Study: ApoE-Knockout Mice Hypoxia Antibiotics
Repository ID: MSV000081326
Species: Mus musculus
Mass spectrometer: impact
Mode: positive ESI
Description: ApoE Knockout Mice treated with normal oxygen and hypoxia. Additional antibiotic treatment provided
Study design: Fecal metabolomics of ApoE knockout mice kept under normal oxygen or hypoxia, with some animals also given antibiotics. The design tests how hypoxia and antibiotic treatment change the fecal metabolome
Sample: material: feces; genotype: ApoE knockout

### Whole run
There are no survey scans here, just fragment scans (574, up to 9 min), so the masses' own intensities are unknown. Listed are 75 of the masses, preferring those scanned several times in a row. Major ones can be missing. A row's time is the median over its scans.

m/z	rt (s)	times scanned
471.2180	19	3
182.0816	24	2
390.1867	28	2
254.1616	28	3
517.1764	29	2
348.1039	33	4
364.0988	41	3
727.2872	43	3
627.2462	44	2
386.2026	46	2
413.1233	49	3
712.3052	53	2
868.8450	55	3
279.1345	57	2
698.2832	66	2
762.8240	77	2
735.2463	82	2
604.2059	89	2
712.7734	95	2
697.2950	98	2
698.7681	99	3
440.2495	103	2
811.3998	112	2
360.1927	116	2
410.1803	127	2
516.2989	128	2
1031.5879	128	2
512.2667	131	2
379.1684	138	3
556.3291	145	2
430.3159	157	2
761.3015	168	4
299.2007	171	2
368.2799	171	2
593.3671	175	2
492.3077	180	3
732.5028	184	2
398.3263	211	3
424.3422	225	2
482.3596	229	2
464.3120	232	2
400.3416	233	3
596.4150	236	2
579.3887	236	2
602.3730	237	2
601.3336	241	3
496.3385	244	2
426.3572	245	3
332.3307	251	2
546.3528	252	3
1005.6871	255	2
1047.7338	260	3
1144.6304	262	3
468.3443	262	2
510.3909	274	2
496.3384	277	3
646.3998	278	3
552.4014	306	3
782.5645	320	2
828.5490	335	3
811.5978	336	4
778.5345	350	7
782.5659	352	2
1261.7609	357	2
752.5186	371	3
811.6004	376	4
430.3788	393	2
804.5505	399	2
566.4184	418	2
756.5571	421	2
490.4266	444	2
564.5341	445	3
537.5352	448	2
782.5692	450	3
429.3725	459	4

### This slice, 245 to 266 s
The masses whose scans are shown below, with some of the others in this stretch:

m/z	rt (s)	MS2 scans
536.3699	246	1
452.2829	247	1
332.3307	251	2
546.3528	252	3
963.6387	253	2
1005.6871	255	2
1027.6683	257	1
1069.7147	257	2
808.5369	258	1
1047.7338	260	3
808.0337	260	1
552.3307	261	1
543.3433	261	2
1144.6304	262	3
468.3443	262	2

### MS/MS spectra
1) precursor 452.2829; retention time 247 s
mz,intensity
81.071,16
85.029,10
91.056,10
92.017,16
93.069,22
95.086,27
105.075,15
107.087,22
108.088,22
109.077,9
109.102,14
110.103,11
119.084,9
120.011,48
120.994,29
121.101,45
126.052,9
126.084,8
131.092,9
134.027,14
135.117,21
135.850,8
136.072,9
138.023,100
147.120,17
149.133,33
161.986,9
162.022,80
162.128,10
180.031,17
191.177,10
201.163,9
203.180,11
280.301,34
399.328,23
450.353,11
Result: [M+H]+ of C25H41NO4S; best candidate, uncertain: CC(=O)NC(CS(=O)CC=C(C)CCC=C(C)CCC=C(C)CCC=C(C)C)C(=O)O. Estimated probability 0.53.
Annotated peaks:
- 280.301 = C19H38N+
- 203.180 = C15H23+
- 201.163 = C15H21+
- 180.031 = C5H10NO4S+
- 162.128 = C11H16N+
- 162.022 = C5H8NO3S+
- 161.986 = C4H4NO4S+
- 149.133 = C11H17+
- 147.120 = C8H19S+
- 138.023 = C3H8NO3S+
- 135.117 = C10H15+
- 134.027 = C4H8NO2S+
- 121.101 = C9H13+
- 120.994 = C3H5O3S+
- 120.011 = C3H6NO2S+
- 109.102 = C8H13+
- 107.087 = C8H11+
- 105.075 = C5H13S+
- 95.086 = C7H11+
- 93.069 = C7H9+
- 92.017 = C2H6NOS+
- 91.056 = C4H11S+
- 85.029 = C4H5O2+
- 81.071 = C6H9+
Ranked candidates for C25H41NO4S [M+H]+:
- CC(=O)NC(CS(=O)CC=C(C)CCC=C(C)CCC=C(C)CCC=C(C)C)C(=O)O: 0.53
- something else: 0.47

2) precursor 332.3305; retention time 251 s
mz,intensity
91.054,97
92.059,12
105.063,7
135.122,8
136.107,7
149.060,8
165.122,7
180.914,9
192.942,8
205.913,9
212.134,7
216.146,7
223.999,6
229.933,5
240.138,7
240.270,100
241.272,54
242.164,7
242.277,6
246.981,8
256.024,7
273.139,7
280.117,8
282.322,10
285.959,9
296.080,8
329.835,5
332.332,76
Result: Ion formula C23H42N+; adduct and structure open. Estimated probability 0.94. Class: Benzene and substituted derivatives. A better scan would help confirm this.
Annotated peaks:
- 332.332 = precursor
- 240.270 = C16H34N+
- 91.054 = C7H7+

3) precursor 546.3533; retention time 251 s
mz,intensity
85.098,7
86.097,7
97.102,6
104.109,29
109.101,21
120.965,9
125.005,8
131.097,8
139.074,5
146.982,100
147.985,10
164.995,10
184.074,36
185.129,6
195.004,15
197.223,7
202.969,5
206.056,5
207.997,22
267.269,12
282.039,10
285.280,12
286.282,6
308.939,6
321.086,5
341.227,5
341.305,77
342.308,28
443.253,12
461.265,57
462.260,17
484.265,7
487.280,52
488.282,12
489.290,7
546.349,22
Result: Probably LPC 18:0, C26H54NO7P, as [M+Na]+. Estimated probability 0.74.
Annotated peaks:
- 546.349 = precursor
- 487.280 = C23H45NaO7P+
- 462.260 = C20H42NNaO7P+
- 461.265 = C21H43NaO7P+
- 443.253 = C21H41NaO6P+
- 341.305 = C21H41O3+
- 285.280 = C18H37O2+
- 267.269 = C18H35O+
- 146.982 = C2H5NaO4P+
- 139.074 = C6H12NaO2+
- 109.101 = C8H13+
- 104.109 = C5H14NO+
- 97.102 = C7H13+
- 86.097 = C5H12N+

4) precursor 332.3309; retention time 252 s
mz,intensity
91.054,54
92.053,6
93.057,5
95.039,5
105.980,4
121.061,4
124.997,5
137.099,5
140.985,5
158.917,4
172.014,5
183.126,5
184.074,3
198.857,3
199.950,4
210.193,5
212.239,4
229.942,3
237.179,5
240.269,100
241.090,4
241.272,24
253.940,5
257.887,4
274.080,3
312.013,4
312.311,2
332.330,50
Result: Ion formula C23H42N+; adduct and structure open. Estimated probability 0.95. Class: Benzene and substituted derivatives. A better scan would help confirm this.
Annotated peaks:
- 332.330 = precursor
- 240.269 = C16H34N+
- 91.054 = C7H7+

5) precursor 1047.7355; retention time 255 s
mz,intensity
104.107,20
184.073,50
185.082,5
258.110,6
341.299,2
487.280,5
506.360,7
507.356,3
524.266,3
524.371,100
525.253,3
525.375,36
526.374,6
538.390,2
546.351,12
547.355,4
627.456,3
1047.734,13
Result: Ion formula C52H109N2O14P2+; adduct and structure open. Much of the strong signal is not assigned to this ion.

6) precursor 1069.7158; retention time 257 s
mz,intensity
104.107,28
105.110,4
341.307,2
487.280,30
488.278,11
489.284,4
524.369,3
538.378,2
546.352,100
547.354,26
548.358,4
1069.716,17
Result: Ion formula C52H108N2NaO14P2+; adduct and structure open. Much of the strong signal is not assigned to this ion.

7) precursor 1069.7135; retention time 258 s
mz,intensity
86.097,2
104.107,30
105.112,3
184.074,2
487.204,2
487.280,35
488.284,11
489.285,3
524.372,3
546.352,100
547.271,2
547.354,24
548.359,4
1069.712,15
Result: Ion formula C52H108N2NaO14P2+; adduct and structure open. Much of the strong signal is not assigned to this ion.

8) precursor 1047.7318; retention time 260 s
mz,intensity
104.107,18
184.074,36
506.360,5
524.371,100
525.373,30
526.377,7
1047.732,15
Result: Ion formula C52H109N2O14P2+; adduct and structure open. Much of the strong signal is not assigned to this ion.

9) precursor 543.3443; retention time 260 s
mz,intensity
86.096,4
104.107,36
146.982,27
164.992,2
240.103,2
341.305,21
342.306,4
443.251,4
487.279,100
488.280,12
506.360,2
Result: Neutral losses: C4H8 to 487.279. Fragments with one fitting formula: 104.107 C5H14NO+. Possible markers: 104.107 (choline). No confident formula. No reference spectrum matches.

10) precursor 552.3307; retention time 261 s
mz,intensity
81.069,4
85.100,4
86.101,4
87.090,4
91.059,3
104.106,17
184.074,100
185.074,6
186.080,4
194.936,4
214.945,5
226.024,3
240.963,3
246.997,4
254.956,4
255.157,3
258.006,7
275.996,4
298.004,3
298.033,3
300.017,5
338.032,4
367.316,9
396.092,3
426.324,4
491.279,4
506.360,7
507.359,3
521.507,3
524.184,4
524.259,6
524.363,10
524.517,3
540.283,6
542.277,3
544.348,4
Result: Fragments with one fitting formula: 104.106 C5H14NO+. Possible markers: 104.106 (choline). Formula candidates: C26H51NO9P+, score 0.10. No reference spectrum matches.

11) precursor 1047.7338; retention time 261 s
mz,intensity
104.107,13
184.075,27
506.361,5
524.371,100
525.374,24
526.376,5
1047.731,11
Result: Ion formula C52H109N2O14P2+; adduct and structure open. Much of the strong signal is not assigned to this ion.

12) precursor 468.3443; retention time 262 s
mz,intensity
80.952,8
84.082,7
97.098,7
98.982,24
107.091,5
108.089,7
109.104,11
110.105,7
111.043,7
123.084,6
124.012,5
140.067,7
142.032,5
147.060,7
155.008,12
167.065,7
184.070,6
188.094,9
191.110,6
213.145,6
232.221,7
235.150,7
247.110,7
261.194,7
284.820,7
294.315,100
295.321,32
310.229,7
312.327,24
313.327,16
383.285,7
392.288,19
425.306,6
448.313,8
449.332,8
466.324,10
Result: Best ion formula, uncertain: C23H51NO6P+. A better scan would help confirm this. Estimated probability 0.87.
Annotated peaks:
- 425.306 = C21H46O6P+
- 312.327 = C20H42NO+
- 294.315 = C20H40N+
- 111.043 = C6H7O2+
- 84.082 = C5H10N+

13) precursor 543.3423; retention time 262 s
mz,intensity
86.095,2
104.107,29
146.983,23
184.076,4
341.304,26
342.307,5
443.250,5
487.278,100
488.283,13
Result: Ion formula C27H53NaO7P+; adduct and structure open. This ion alone may not settle the call. Estimated probability 0.91.
Annotated peaks:
- 487.278 = C23H45NaO7P+
- 443.250 = C21H41NaO6P+
- 341.304 = C21H41O3+
- 146.983 = C2H5NaO4P+

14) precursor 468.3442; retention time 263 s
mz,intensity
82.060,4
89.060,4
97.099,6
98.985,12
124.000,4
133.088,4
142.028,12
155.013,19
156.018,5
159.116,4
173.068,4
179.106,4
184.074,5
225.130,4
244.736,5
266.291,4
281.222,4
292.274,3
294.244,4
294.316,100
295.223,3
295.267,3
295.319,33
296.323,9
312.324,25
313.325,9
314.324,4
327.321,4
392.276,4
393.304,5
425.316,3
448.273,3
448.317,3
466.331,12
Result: Probably LPE O-18:0, C23H50NO6P, as [M+H]+. Estimated probability 0.84.
Annotated peaks:
- 312.324 = C20H42NO+
- 294.316 = C20H40N+
- 281.222 = C14H34O3P+
- 184.074 = C5H15NO4P+
- 179.106 = C11H15O2+
- 159.116 = C12H15+
- 98.985 = H4O4P+

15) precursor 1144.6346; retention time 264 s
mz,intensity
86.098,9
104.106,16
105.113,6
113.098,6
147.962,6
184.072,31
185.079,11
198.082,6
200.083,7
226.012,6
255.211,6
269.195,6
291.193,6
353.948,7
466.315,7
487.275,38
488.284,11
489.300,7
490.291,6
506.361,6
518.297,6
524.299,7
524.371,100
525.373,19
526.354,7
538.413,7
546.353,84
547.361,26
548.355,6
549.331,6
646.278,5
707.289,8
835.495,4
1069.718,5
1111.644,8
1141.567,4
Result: Fragments with one fitting formula: 105.113 C3H13N4+, 104.106 C5H14NO+. Possible markers: 104.106 (choline). No confident formula. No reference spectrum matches.

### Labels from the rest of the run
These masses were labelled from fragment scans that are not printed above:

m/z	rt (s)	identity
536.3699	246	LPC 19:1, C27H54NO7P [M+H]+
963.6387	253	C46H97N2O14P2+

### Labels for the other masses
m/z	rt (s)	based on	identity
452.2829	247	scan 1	tentatively CC(=O)NC(CS(=O)CC=C(C)CCC=C(C)CCC=C(C)CCC=C(C)C)C(=O)O, C25H41NO4S [M+H]+
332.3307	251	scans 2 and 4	probably C23H42N+
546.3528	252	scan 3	likely LPC 18:0, C26H54NO7P [M+Na]+
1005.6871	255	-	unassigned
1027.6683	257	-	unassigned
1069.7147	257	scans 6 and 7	probably C52H108N2NaO14P2+ (the spectrum may be mixed)
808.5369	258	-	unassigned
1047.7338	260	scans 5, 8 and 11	probably C52H109N2O14P2+ (the spectrum may be mixed)
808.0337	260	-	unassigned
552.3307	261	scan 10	unassigned
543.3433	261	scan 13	probably C27H53NaO7P+
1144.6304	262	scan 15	unassigned
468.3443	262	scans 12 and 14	likely LPE O-18:0, C23H50NO6P [M+H]+